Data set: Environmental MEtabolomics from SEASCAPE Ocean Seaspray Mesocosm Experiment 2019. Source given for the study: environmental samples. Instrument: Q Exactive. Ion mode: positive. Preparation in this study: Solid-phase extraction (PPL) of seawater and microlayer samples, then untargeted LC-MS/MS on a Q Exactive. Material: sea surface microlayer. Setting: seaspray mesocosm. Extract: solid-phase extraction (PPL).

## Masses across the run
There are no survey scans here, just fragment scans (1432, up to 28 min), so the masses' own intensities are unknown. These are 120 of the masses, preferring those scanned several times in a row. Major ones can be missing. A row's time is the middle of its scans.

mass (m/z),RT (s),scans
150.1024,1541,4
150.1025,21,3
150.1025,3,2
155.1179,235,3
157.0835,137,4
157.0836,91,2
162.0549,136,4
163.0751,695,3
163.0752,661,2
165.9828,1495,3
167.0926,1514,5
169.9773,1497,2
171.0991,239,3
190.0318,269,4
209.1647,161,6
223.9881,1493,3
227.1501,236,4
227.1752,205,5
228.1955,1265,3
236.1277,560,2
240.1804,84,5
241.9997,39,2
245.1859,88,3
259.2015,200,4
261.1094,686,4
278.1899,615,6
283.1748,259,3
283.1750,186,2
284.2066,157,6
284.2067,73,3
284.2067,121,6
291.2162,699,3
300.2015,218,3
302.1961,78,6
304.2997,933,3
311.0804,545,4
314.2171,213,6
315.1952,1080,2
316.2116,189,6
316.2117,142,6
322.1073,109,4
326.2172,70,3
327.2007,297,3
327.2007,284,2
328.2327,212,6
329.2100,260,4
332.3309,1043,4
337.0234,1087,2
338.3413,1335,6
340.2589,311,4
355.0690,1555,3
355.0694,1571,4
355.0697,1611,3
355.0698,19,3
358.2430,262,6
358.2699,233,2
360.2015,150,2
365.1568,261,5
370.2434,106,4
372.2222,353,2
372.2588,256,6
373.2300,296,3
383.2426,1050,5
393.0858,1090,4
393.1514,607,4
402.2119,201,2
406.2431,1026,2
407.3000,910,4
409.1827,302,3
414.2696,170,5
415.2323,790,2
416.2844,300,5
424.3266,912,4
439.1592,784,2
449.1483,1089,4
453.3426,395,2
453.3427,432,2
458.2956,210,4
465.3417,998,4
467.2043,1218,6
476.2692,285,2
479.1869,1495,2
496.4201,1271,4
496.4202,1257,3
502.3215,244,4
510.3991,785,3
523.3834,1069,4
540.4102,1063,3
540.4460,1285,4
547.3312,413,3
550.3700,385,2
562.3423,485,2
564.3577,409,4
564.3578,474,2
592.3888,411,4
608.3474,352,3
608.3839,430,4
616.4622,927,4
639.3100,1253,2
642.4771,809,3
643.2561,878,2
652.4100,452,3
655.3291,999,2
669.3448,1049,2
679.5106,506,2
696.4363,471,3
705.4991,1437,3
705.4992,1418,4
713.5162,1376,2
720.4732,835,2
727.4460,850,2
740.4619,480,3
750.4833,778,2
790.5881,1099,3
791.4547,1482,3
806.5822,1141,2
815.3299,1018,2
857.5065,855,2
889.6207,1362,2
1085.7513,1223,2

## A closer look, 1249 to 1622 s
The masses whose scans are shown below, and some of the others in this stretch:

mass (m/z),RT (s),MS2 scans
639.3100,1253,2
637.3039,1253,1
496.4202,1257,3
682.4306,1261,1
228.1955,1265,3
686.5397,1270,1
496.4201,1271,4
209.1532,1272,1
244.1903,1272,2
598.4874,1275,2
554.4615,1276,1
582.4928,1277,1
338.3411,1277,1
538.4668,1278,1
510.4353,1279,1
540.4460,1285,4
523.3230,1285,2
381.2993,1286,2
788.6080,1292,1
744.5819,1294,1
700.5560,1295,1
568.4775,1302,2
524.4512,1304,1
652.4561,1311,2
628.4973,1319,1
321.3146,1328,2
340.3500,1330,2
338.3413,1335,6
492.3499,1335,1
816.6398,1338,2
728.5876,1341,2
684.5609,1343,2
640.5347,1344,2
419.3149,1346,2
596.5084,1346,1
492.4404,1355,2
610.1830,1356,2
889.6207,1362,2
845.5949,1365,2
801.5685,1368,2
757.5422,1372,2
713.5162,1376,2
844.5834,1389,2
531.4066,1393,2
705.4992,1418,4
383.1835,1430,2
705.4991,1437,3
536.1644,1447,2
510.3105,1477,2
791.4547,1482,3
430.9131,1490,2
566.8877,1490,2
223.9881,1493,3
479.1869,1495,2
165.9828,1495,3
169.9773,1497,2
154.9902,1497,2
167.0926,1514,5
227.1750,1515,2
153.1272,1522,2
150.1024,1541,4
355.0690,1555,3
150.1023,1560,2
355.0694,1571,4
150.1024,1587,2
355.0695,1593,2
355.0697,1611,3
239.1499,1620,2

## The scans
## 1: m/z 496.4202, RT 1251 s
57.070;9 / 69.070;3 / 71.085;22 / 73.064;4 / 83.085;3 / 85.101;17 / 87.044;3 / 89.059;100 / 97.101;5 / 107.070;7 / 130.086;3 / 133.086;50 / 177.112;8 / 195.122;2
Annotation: Assigned ions: 85.101 C6H13+, 71.085 C5H11+, 57.070 C4H9+. Tentatively 3,6,9,12,15,18-Hexaoxadotriacontan-1-ol, CCCCCCCCCCCCCCOCCOCCOCCOCCOCCOCCO or a related isomer (C26H54O7, [M+NH4]+). Estimated probability 0.58. Class: Organooxygen compounds.

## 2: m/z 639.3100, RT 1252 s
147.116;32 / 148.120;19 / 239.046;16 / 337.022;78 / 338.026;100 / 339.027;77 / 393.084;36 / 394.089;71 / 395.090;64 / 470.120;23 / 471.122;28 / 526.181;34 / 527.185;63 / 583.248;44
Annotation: Losses from the precursor: C4H8 to 583.248. Tentative composition C33H51O8P2+. What was isolated is the M+2 isotope of that ion.

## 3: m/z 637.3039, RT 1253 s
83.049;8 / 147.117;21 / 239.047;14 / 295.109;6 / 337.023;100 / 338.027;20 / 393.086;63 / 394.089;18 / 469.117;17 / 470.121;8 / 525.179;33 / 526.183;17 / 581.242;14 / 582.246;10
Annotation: Losses from the precursor: C4H8 to 581.242. Assigned ions: 525.179 C25H35O8P2+, 393.086 C15H23O8P2+, 337.023 C11H15O8P2+, 147.117 C11H15+. Tentative composition C33H51O8P2+. Estimated probability 0.58.
Structure candidates for C33H50O8P2 [M+H]+, most likely first:
- CC(C)(C)c1ccc(OP2(=O)OCC3(CO2)COP(=O)(Oc2ccc(C(C)(C)C)cc2C(C)(C)C)OC3)c(C(C)(C)C)c1, p=0.47
- something else, p=0.53

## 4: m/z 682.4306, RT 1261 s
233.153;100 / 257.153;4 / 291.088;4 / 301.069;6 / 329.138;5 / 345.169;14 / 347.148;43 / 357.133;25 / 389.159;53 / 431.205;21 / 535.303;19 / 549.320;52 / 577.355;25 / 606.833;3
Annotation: Candidate ion formulas, none certain: C40H60NO8+ 0.70. The first would be C40H59NO8 as [M+H]+. Under C40H60NO8+: fragments: 549.320 C34H45O6+, 389.159 C21H25O7+, 233.153 C15H21O2+.

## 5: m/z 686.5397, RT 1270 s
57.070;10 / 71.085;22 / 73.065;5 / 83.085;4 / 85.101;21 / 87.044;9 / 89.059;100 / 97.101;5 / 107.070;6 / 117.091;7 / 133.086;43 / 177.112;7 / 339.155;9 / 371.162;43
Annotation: Fragment formulas: 133.086 C6H13O3+, 89.059 C4H9O2+. Tentatively CCCCCCCCCCCCCCCOCCOCCOCCOCCOCCOCCOCCOCCOCCOCCO or a related isomer (C35H72O11, [M+NH4]+). Estimated probability 0.52. Class: Organooxygen compounds.
Structure candidates for C35H72O11 [M+NH4]+, most likely first:
- CCCCCCCCCCCCCCCOCCOCCOCCOCCOCCOCCOCCOCCOCCOCCO, p=0.40
- something else, p=0.60

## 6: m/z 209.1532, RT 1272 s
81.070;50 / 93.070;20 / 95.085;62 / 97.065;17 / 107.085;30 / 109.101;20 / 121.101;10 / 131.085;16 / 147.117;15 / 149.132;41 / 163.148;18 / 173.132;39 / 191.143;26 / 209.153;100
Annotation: Ion formula C13H21O2+; adduct and structure open. Estimated probability 1.00.

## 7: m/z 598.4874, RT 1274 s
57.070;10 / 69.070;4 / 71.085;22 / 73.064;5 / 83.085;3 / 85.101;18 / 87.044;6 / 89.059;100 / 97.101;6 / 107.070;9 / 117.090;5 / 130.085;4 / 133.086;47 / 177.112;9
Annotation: Peaks explained: 107.070 C4H11O3+, 97.101 C7H13+, 87.044 C4H7O2+, 85.101 C6H13+, 71.085 C5H11+, 57.070 C4H9+. Tentatively CCCCCCCCCCCCCCCOCCOCCOCCOCCOCCOCCOCCOCCO or a related isomer (C31H64O9, [M+NH4]+). Estimated probability 0.63. Class: Organooxygen compounds.

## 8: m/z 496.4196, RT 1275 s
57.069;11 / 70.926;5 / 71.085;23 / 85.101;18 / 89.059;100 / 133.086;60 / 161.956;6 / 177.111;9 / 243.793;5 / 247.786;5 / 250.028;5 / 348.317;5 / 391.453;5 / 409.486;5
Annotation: Assigned product ions: 85.101 C6H13+, 71.085 C5H11+. Tentatively 3,6,9,12,15,18-Hexaoxadotriacontan-1-ol, CCCCCCCCCCCCCCOCCOCCOCCOCCOCCOCCO or a related isomer (C26H54O7, [M+NH4]+). Estimated probability 0.56. Class: Organooxygen compounds.

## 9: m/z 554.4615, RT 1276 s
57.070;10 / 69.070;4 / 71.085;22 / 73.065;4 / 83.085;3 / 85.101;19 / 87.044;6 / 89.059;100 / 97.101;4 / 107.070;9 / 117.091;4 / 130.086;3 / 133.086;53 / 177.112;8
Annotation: Assigned ions: 107.070 C4H11O3+, 97.101 C7H13+, 87.044 C4H7O2+, 85.101 C6H13+, 71.085 C5H11+, 57.070 C4H9+. Tentatively CCCCCCCCCCCCCCCOCCOCCOCCOCCOCCOCCOCCO or a related isomer (C29H60O8, [M+NH4]+). Estimated probability 0.63.

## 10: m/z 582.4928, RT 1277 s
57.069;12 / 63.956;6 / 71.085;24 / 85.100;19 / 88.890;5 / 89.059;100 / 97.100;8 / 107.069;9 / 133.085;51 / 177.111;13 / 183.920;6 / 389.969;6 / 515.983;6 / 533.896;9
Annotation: Tentative composition C31H68NO8+. The call may need more than this one scan. Estimated probability 0.65.
Structure candidates for C31H64O8 [M+NH4]+, most likely first:
- CCCCCCCCCCOCC(C)OCC(C)OCC(C)OCC(C)OCC(C)OCC(C)OCC(C)O (in silico), p=0.07
- CCCCCCCCCCCCOCC(C)OCC(C)OCC(C)OCC(C)OCC(C)OCCOCCO, p=0.04
- CCCCCCCCCCCCCOCC(C)OCC(C)OCC(C)OCC(C)OCCOCCOCCO, p=0.03
- something else, p=0.86

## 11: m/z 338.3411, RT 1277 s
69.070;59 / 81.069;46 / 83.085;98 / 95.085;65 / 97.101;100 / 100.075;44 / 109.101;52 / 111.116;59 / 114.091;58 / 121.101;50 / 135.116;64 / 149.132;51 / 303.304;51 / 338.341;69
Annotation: Losses from the precursor: H2O + NH3 to 303.304. Likely formula C22H43NO ([M+H]+, ion C22H44NO+). Estimated probability 0.96.

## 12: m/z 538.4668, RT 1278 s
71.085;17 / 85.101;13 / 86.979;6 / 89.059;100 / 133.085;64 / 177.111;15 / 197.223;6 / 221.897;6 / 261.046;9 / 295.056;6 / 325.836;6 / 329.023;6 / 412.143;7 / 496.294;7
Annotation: Fragment formulas: 85.101 C6H13+, 71.085 C5H11+. Tentative composition C29H64NO7+. Estimated probability 0.79.

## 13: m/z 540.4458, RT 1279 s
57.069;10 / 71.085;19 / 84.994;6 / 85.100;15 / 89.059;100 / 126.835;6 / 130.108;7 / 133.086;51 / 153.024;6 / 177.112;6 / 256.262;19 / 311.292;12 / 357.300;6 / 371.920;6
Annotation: Fragments: 256.262 C16H34NO+, 85.100 C6H13+, 71.085 C5H11+, 57.069 C4H9+. Likely formula C28H58O8 ([M+NH4]+, ion C28H62NO8+). Estimated probability 0.91. Class: Organooxygen compounds.
Structure candidates for C28H58O8 [M+NH4]+, most likely first:
- CCCCCCCCCCCCCCOCCOCCOCCOCCOCCOCCOCCO, p=0.52
- something else, p=0.48

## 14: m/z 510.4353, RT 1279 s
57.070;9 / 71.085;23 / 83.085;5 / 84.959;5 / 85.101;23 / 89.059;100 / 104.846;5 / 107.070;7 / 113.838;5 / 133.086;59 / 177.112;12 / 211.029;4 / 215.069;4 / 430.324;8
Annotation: Fragments: 85.101 C6H13+, 71.085 C5H11+. Tentatively CCCCCCCCCCCCCCCOCCOCCOCCOCCOCCOCCO or a related isomer (C27H56O7, [M+NH4]+). Estimated probability 0.53. Class: Organooxygen compounds.
Structure candidates for C27H56O7 [M+NH4]+, most likely first:
- CCCCCCCCCCCCCCCOCCOCCOCCOCCOCCOCCO, p=0.37
- something else, p=0.63

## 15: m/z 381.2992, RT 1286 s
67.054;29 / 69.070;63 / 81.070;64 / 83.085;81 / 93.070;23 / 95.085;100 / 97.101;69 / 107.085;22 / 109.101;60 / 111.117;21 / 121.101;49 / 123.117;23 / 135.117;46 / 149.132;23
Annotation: Peaks explained: 109.101 C8H13+, 97.101 C7H13+, 95.085 C7H11+, 83.085 C6H11+, 81.070 C6H9+, 69.070 C5H9+. Ion formula C23H41O4+; adduct and structure open. Estimated probability 1.00.

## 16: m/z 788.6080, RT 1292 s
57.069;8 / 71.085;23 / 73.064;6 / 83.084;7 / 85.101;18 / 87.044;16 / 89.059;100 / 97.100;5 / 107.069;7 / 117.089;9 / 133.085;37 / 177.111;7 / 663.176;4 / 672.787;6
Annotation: Fragment formulas: 133.085 C6H13O3+, 89.059 C4H9O2+, 87.044 C4H7O2+, 85.101 C6H13+, 71.085 C5H11+, 57.069 C4H9+. Likely formula C40H82O13 ([M+NH4]+, ion C40H86NO13+). Estimated probability 0.95. Class: Organooxygen compounds.

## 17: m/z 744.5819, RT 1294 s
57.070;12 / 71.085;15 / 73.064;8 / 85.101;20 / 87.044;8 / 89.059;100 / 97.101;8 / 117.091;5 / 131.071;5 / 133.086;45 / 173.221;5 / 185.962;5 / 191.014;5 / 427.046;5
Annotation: Fragments: 133.086 C6H13O3+, 89.059 C4H9O2+, 85.101 C6H13+. Likely formula C38H78O12 ([M+NH4]+, ion C38H82NO12+). Estimated probability 0.94. Class: Organooxygen compounds.
Structure candidates for C38H78O12 [M+NH4]+, most likely first:
- CCCCCCCCCCCCCCCCOCCOCCOCCOCCOCCOCCOCCOCCOCCOCCOCCO, p=0.44
- something else, p=0.56

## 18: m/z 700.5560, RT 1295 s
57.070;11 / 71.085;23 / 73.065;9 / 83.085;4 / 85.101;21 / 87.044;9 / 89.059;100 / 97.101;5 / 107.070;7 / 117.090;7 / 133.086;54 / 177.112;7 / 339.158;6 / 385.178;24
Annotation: Fragments: 133.086 C6H13O3+, 89.059 C4H9O2+. Likely formula C36H74O11 ([M+NH4]+, ion C36H78NO11+). Estimated probability 0.96.
Structure candidates for C36H74O11 [M+NH4]+, most likely first:
- CCCCCCCCCCCCCCCCOCCOCCOCCOCCOCCOCCOCCOCCOCCOCCO, p=0.51
- something else, p=0.49

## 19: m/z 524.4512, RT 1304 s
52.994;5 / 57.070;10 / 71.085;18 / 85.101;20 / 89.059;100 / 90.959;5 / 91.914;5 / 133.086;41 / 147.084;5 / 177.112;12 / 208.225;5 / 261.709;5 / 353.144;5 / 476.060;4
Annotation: Fragment formulas: 85.101 C6H13+, 71.085 C5H11+, 57.070 C4H9+. Tentatively CCCCCCCCCCCCCCCCOCCOCCOCCOCCOCCOCCO or a related isomer (C28H58O7, [M+NH4]+). Estimated probability 0.64. Class: Organooxygen compounds.

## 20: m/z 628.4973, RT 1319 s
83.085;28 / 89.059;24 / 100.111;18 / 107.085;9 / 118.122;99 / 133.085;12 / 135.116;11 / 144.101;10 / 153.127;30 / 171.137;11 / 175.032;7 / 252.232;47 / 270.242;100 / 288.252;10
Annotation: Tentative composition C32H70NO10+. The call may need more than this one scan. Estimated probability 0.54.

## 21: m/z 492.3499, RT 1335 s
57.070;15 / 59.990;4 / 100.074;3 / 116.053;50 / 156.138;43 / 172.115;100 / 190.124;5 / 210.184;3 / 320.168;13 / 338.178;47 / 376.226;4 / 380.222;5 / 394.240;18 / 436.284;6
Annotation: Fragment formulas: 172.115 C9H18NS+, 116.053 C5H10NS+. Ion formula C29H50NO3S+; adduct and structure open. Estimated probability 0.95.

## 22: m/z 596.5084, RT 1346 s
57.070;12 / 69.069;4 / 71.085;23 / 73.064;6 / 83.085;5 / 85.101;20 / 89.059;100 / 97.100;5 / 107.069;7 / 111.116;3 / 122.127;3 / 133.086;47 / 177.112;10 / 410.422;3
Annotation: Assigned ions: 85.101 C6H13+, 71.085 C5H11+, 57.070 C4H9+. Likely formula C32H66O8 ([M+NH4]+, ion C32H70NO8+). Estimated probability 0.96.
Structure candidates for C32H66O8 [M+NH4]+, most likely first:
- CCCCCCCCCCCCCCCCCCOCCOCCOCCOCCOCCOCCOCCO, p=0.51
- something else, p=0.49

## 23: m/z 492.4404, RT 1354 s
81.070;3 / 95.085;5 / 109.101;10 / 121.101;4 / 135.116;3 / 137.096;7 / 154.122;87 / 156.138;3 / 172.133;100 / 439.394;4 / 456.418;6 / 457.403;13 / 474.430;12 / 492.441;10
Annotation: Assigned ions: 474.430 C31H56NO2+, 457.403 C31H53O2+, 172.133 C9H18NO2+, 154.122 C9H16NO+. Tentative composition C31H58NO3+. Estimated probability 0.87.

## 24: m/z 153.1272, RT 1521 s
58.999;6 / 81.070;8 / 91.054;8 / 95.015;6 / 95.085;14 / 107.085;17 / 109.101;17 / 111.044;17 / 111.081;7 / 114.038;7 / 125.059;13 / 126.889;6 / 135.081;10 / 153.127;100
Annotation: Losses from the precursor: C3H6 to 111.081, C2H6O to 107.085. Ion formula C10H17O+; adduct and structure open.

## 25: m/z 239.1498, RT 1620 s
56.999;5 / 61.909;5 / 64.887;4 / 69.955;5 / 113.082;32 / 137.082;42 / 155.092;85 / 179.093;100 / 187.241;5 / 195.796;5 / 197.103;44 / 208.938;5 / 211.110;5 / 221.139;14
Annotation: Assigned product ions: 179.093 C8H11N4O+, 155.092 C6H11N4O+. Ion formula C11H19N4O2+; adduct and structure open. Estimated probability 0.94. Class: Organonitrogen compounds.

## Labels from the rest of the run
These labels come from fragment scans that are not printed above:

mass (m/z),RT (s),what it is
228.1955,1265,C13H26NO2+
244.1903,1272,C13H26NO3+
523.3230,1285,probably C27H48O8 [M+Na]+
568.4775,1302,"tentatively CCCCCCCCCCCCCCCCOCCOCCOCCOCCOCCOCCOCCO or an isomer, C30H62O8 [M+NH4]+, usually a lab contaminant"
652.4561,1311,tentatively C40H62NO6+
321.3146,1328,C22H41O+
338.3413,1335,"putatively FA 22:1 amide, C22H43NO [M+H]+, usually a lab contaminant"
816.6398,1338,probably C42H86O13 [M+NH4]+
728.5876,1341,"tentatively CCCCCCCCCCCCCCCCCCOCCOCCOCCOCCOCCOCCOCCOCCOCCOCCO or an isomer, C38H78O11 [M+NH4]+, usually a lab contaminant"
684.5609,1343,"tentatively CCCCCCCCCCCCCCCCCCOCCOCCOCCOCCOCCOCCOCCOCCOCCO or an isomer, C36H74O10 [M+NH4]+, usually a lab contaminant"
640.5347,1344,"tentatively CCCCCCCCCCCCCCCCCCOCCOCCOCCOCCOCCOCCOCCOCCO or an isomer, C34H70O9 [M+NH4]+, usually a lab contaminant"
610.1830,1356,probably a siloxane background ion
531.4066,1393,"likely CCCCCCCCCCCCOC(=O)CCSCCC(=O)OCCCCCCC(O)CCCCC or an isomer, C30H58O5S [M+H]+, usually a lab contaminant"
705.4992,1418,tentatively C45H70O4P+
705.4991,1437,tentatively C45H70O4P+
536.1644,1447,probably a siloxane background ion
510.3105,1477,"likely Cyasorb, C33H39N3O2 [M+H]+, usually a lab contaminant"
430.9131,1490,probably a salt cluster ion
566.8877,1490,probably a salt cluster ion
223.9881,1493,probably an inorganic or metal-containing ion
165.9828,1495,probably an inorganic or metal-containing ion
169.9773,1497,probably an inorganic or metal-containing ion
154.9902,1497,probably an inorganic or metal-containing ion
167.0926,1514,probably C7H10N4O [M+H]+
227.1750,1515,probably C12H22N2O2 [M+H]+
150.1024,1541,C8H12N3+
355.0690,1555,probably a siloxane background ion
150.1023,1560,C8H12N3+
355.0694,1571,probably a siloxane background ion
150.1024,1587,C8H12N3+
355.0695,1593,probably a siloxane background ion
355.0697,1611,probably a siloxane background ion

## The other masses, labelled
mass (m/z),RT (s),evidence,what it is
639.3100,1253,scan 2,perhaps an isotope peak of C33H51O8P2+
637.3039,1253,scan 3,tentatively C33H51O8P2+
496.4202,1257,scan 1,"tentatively 3,6,9,12,15,18-Hexaoxadotriacontan-1-ol or an isomer, C26H54O7 [M+NH4]+, usually a lab contaminant"
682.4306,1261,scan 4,unknown
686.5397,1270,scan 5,"tentatively CCCCCCCCCCCCCCCOCCOCCOCCOCCOCCOCCOCCOCCOCCOCCO or an isomer, C35H72O11 [M+NH4]+, usually a lab contaminant"
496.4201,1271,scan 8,"tentatively 3,6,9,12,15,18-Hexaoxadotriacontan-1-ol or an isomer, C26H54O7 [M+NH4]+, usually a lab contaminant"
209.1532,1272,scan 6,C13H21O2+
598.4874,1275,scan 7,"tentatively CCCCCCCCCCCCCCCOCCOCCOCCOCCOCCOCCOCCOCCO or an isomer, C31H64O9 [M+NH4]+, usually a lab contaminant"
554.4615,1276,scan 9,"tentatively CCCCCCCCCCCCCCCOCCOCCOCCOCCOCCOCCOCCO or an isomer, C29H60O8 [M+NH4]+, usually a lab contaminant"
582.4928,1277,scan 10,tentatively C31H68NO8+
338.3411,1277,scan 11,probably C22H43NO [M+H]+
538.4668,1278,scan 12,tentatively C29H64NO7+
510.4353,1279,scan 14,"tentatively CCCCCCCCCCCCCCCOCCOCCOCCOCCOCCOCCO or an isomer, C27H56O7 [M+NH4]+, usually a lab contaminant"
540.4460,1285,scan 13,probably C28H58O8 [M+NH4]+
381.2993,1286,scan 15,C23H41O4+
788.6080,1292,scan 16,probably C40H82O13 [M+NH4]+
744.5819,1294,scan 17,probably C38H78O12 [M+NH4]+
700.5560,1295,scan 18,probably C36H74O11 [M+NH4]+
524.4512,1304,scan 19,"tentatively CCCCCCCCCCCCCCCCOCCOCCOCCOCCOCCOCCO or an isomer, C28H58O7 [M+NH4]+, usually a lab contaminant"
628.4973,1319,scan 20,tentatively C32H70NO10+
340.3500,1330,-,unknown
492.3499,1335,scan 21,C29H50NO3S+
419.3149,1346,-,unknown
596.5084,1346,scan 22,probably C32H66O8 [M+NH4]+
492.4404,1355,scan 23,tentatively C31H58NO3+
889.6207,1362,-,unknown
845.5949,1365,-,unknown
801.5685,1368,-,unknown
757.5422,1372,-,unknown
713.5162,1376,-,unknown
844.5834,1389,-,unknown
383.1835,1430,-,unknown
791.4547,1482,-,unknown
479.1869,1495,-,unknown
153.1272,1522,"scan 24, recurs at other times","probably C10H17O+ (perhaps background, or a peak's tail)"
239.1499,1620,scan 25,C11H19N4O2+